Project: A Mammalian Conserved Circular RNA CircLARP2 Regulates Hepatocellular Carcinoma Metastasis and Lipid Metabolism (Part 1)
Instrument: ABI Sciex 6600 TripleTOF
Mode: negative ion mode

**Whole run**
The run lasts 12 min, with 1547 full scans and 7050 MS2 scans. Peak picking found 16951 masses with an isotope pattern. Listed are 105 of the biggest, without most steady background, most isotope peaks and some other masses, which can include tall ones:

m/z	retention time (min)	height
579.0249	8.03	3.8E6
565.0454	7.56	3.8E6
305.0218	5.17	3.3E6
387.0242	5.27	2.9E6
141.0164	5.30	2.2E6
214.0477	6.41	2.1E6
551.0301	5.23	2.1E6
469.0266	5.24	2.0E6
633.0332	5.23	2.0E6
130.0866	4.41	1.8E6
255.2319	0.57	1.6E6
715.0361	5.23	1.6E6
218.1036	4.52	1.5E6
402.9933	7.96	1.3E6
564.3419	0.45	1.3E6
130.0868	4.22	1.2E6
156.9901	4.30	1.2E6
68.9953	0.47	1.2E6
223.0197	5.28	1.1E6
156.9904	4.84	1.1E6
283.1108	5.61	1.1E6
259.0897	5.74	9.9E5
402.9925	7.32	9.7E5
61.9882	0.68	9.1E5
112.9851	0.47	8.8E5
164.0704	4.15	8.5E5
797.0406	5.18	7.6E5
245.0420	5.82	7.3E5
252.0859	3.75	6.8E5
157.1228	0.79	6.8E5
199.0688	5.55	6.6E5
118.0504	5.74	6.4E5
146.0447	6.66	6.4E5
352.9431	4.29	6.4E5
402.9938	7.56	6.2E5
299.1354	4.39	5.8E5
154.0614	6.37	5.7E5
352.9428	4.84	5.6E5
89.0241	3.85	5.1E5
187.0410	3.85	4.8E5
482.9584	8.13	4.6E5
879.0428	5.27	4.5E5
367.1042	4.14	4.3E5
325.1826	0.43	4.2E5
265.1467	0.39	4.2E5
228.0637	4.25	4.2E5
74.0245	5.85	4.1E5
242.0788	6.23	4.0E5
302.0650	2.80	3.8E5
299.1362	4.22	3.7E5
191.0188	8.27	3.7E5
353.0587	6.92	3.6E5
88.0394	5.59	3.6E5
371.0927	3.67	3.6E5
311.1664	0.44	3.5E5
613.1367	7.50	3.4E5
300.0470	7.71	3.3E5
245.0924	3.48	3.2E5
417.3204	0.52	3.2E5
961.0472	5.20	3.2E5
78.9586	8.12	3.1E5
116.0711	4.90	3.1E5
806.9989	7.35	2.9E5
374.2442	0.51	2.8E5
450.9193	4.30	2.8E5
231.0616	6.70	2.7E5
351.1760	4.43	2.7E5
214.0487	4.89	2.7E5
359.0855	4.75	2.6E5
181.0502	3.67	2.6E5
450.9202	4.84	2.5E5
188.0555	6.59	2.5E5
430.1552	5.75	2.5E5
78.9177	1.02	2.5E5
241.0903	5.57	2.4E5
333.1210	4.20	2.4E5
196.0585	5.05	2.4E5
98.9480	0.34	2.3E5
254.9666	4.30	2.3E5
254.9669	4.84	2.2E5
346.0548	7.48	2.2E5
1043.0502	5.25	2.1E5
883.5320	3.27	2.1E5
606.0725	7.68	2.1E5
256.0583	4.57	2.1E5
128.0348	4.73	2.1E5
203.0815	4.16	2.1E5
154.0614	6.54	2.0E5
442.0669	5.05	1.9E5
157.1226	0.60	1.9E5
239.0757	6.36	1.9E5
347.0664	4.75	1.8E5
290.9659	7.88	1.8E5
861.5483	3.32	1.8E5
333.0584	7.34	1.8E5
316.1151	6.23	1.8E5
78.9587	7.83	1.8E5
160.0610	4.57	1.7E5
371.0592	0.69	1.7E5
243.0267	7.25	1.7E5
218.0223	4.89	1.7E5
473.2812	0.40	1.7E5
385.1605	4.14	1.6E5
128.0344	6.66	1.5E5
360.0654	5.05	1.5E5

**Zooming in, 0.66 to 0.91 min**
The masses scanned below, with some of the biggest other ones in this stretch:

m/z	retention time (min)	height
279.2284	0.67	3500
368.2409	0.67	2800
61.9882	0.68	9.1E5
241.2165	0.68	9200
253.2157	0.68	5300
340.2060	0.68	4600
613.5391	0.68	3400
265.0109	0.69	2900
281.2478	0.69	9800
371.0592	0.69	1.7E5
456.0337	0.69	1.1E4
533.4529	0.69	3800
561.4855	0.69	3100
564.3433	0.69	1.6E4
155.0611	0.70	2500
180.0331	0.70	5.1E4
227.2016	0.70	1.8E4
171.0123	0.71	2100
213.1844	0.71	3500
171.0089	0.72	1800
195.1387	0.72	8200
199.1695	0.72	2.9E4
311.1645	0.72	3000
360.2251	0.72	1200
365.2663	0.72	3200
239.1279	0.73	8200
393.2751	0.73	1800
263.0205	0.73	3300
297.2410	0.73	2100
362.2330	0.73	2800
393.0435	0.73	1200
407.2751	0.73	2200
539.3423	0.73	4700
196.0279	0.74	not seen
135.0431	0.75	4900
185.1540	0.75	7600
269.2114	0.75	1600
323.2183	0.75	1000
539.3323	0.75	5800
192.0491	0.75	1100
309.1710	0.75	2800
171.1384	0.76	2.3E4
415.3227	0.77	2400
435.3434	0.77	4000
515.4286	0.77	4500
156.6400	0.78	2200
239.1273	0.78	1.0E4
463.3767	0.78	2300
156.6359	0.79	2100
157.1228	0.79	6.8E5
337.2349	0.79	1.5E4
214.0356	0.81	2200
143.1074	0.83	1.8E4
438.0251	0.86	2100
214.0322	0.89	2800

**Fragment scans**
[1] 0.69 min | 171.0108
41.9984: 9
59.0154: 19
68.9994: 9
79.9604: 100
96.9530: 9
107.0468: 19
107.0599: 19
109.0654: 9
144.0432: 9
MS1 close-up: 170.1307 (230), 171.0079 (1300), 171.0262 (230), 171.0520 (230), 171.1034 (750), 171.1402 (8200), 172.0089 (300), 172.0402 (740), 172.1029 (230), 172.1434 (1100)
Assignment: The ion is C7H7O3S-. This scan alone may not settle the call. Much of the strong signal is not assigned to this ion. The spectrum may be mixed.

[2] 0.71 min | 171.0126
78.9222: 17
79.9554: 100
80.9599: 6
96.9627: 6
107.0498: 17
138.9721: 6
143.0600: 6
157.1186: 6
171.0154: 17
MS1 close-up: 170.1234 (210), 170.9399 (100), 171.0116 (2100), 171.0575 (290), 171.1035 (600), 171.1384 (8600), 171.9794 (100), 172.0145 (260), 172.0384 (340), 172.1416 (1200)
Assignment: The ion is C7H7O3S-. This scan alone may not settle the call. Much of the strong signal is not assigned to this ion. The spectrum may be mixed.

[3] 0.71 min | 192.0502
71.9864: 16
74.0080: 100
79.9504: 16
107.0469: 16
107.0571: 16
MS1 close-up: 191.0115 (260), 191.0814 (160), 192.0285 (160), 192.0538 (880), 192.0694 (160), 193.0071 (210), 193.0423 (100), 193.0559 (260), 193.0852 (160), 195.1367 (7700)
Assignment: Likely formula C10H11NOS ([M-H]-, ion C10H10NOS-). This scan alone may not settle the call. Confidence 0.73.
Possible structures for C10H11NOS [M-H]- (probability): N-ethanethioyl-2-phenylacetamide, CC(=S)NC(=O)Cc1ccccc1 (0.14) | O=C(Cc1ccccc1)NC=CS (in silico) (0.07) | not listed (0.79)

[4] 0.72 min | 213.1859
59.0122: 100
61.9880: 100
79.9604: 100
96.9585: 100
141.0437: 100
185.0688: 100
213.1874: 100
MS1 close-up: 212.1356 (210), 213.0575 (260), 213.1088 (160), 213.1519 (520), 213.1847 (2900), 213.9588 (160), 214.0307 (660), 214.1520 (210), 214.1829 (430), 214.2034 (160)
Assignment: Best ion formula, uncertain: C13H25O2-. Much of the strong signal is not assigned to this ion.

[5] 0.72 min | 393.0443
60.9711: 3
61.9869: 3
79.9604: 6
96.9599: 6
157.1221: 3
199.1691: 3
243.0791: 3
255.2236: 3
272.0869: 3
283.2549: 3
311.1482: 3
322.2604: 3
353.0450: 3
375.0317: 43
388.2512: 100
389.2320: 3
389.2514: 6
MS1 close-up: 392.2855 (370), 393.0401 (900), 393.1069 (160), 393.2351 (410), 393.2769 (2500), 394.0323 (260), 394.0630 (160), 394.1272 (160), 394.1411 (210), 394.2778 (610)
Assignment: Losses from the precursor: H2O to 375.0317. Best ion formula, uncertain: C19H14NaO6S-. This ion alone may not settle the call. Much of the strong signal is not assigned to this ion.

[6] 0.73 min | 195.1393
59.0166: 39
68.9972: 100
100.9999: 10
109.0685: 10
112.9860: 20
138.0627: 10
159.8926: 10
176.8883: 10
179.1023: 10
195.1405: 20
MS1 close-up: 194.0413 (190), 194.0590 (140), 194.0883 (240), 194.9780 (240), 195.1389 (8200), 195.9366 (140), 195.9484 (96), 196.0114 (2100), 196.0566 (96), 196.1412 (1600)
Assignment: Best ion formula, uncertain: C12H19O2-. Confidence 0.55.

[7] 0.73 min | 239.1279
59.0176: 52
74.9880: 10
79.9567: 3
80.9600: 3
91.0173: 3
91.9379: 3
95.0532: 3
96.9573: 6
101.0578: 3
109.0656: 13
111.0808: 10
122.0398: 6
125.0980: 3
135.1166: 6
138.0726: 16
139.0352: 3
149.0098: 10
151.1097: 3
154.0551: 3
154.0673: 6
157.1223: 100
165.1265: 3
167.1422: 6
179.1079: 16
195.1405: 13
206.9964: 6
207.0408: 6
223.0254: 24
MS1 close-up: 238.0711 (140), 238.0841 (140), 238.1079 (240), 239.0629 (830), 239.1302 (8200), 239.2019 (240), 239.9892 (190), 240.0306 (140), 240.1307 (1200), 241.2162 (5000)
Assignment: Losses from the precursor: C2H4O2 to 179.1079. The ion is C13H19O4-. This scan alone may not settle the call. Confidence 0.95.

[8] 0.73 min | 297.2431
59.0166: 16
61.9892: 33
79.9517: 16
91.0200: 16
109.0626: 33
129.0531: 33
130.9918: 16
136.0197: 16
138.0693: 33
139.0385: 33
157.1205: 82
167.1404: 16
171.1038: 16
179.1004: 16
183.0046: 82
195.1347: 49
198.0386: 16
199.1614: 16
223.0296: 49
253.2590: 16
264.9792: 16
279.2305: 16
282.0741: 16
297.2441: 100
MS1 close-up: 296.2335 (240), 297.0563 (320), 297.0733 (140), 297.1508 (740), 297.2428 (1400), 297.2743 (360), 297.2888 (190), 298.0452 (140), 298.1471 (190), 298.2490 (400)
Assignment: Best ion formula, uncertain: C18H33O3-. This scan alone may not settle the call. Much of the strong signal is not assigned to this ion. The spectrum may be mixed.

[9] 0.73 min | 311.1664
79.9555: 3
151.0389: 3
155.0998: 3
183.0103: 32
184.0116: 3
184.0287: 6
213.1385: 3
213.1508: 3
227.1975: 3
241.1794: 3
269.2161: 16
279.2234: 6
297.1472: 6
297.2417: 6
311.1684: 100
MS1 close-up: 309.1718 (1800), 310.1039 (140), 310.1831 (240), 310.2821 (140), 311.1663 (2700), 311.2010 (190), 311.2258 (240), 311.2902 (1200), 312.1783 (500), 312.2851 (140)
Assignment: Best ion formula, uncertain: C17H27O3S-. This scan alone may not settle the call.

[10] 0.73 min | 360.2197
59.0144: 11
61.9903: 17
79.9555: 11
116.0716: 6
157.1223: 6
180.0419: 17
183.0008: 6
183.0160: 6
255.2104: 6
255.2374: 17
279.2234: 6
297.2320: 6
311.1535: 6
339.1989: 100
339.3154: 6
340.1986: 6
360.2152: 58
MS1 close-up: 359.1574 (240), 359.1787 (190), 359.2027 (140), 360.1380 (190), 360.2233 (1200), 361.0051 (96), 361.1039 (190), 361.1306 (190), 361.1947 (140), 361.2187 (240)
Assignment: Low-mass fragments fit 116.0716 C5H10NO2-, 59.0144 C2H3O2-. No confident formula. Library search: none.

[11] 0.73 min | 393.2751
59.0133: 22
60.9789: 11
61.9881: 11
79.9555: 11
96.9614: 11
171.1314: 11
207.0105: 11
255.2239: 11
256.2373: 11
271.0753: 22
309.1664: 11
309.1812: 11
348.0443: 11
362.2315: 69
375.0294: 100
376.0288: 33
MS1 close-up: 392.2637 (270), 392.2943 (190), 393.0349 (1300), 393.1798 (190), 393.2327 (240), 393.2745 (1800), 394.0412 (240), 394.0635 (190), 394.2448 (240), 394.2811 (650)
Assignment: Losses from the precursor: CH5N to 362.2315. Low-mass fragments fit 59.0133 C2H3O2-. No confident formula. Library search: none. The spectrum may be mixed.

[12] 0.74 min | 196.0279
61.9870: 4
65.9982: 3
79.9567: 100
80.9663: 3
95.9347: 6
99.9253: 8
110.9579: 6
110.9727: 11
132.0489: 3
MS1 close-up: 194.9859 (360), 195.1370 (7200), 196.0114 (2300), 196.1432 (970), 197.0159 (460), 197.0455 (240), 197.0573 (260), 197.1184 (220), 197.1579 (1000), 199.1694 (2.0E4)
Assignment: Best ion formula, uncertain: C5H10NO5S-. Confidence 0.61.
Possible structures for C5H11NO5S [M-H]- (probability): Tauropine, CC(NCCS(=O)(=O)O)C(=O)O (0.25) | COCC(=O)NCCS(=O)(=O)O (in silico) (0.03) | not listed (0.72)

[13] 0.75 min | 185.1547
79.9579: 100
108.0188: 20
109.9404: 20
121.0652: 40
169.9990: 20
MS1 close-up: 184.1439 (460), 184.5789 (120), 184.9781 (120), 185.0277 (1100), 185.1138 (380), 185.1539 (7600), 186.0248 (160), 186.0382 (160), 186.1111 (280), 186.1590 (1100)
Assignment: Best ion formula, uncertain: C11H21O2-. Much of the strong signal is not assigned to this ion.

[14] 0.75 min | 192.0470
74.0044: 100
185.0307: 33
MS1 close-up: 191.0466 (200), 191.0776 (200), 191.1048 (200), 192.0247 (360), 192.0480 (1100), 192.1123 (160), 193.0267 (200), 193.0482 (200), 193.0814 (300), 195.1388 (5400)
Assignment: Likely formula C10H11NOS ([M-H]-, ion C10H10NOS-). Confidence 0.90. Class: Benzene and substituted derivatives. This scan alone may not settle the call.
Possible structures for C10H11NOS [M-H]- (probability): N-ethanethioyl-2-phenylacetamide, CC(=S)NC(=O)Cc1ccccc1 (0.18) | O=C(Cc1ccccc1)NC=CS (in silico) (0.09) | not listed (0.73)

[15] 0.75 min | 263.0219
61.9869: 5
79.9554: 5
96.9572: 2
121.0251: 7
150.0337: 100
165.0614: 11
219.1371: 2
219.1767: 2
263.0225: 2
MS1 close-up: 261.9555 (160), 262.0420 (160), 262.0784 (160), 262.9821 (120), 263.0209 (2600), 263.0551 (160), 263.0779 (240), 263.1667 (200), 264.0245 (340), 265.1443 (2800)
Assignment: The ion is C9H11O7S-. This scan alone may not settle the call.

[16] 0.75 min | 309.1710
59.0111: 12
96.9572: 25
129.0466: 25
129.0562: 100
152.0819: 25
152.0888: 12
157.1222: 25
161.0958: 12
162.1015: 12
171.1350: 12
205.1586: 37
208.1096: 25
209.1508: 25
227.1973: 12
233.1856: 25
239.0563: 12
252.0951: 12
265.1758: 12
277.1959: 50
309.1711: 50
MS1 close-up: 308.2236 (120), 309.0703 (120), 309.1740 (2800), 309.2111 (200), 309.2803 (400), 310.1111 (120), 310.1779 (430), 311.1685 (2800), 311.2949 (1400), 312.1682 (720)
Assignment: Best ion formula, uncertain: C17H25O5-. The call may need more than this one scan.

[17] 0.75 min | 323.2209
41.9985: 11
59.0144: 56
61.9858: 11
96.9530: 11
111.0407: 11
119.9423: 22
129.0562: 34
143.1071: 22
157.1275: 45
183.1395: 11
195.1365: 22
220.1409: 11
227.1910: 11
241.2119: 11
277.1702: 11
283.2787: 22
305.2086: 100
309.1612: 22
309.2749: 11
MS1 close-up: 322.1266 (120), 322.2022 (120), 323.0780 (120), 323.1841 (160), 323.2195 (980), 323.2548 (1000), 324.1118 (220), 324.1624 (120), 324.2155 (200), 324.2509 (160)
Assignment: Best ion formula, uncertain: C19H31O4-. This scan alone may not settle the call. The spectrum may be mixed.

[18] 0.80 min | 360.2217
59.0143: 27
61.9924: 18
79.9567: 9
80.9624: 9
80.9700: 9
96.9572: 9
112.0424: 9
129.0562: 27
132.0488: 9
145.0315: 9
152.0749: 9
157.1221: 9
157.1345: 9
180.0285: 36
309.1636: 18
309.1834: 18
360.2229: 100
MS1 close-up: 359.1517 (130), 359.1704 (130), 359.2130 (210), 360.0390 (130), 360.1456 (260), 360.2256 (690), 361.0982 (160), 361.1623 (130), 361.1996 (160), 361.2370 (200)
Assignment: Low-mass fragments fit 59.0143 C2H3O2-. Tentative formulas, best first: C18H34NO4S- 0.28. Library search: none.

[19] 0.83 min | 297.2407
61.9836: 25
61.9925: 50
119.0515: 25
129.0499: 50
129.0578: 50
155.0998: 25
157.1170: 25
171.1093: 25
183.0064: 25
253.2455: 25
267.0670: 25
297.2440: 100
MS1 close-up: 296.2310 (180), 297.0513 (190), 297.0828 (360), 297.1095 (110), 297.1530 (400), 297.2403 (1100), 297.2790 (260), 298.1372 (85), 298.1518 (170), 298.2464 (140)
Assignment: Best ion formula, uncertain: C18H33O3-. This scan alone may not settle the call. The spectrum may be mixed.

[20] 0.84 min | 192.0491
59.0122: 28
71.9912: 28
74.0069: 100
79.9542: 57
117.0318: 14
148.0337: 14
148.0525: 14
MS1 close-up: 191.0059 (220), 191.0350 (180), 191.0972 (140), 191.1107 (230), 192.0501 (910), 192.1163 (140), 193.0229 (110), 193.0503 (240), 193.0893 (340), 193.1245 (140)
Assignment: Likely formula C10H11NOS ([M-H]-, ion C10H10NOS-). Confidence 0.90. Class: Benzene and substituted derivatives. This scan alone may not settle the call.
Possible structures for C10H11NOS [M-H]- (probability): N-ethanethioyl-2-phenylacetamide, CC(=S)NC(=O)Cc1ccccc1 (0.18) | O=C(Cc1ccccc1)NC=CS (in silico) (0.09) | not listed (0.73)

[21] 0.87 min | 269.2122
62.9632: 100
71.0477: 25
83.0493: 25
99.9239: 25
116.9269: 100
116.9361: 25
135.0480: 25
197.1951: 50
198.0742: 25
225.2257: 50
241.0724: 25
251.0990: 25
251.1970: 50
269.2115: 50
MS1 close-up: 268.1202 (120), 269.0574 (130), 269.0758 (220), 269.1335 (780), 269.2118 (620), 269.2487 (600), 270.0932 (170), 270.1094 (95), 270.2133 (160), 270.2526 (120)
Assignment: Best ion formula, uncertain: C16H29O3-. This scan alone may not settle the call. Much of the strong signal is not assigned to this ion. The spectrum may be mixed.

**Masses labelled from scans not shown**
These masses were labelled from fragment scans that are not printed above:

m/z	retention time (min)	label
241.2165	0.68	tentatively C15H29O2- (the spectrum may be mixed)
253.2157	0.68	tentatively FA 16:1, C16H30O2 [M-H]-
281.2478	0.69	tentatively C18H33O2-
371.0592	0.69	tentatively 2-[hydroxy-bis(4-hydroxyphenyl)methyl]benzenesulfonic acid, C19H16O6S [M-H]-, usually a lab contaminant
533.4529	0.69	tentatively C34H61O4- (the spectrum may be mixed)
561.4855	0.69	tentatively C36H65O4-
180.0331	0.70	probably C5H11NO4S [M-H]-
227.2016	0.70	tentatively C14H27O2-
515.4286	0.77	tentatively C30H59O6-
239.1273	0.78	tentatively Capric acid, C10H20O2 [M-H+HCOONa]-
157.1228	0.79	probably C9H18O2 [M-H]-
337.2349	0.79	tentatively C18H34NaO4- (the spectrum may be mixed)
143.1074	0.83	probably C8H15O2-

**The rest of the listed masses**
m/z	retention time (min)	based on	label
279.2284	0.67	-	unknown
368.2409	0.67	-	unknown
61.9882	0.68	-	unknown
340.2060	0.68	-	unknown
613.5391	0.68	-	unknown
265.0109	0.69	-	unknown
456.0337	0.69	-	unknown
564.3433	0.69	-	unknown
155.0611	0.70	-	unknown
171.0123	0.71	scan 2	probably C7H7O3S- (the spectrum may be mixed)
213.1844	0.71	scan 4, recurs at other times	tentatively C13H25O2- (the spectrum may be mixed) (perhaps background, or a peak's tail)
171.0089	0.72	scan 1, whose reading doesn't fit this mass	unknown
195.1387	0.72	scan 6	tentatively C12H19O2-
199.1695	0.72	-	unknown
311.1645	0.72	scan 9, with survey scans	probably an isotope peak of 309.1689, and not the ion that its scan alone suggests
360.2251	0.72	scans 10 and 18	unknown
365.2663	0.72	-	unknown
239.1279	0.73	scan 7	probably C13H19O4-
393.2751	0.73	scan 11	unknown
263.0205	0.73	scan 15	probably C9H11O7S-
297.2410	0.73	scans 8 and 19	tentatively C18H33O3- (the spectrum may be mixed)
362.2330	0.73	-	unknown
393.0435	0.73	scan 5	tentatively C19H14NaO6S- (the spectrum may be mixed)
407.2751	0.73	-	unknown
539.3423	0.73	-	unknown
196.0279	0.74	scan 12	tentatively C5H10NO5S- (not in the survey scan, so doubtful)
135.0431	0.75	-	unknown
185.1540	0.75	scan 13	tentatively C11H21O2- (the spectrum may be mixed)
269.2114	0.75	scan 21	tentatively C16H29O3- (the spectrum may be mixed)
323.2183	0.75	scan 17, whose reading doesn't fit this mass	unknown
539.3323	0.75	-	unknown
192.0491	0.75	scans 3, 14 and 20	probably C10H11NOS [M-H]-
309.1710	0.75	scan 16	tentatively C17H25O5-
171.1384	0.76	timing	probably [M-H]- of the molecule that gives 239.1273 (tentatively Capric acid)
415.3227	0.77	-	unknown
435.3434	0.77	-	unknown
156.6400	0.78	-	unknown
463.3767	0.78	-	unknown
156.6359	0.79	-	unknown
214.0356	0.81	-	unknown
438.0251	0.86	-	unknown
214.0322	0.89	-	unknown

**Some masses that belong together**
- At 0.78 min, 2 masses probably come from one molecule, tentatively Capric acid (C10H20O2): 239.1273 [M-H+HCOONa]- and 171.1384 [M-H]-.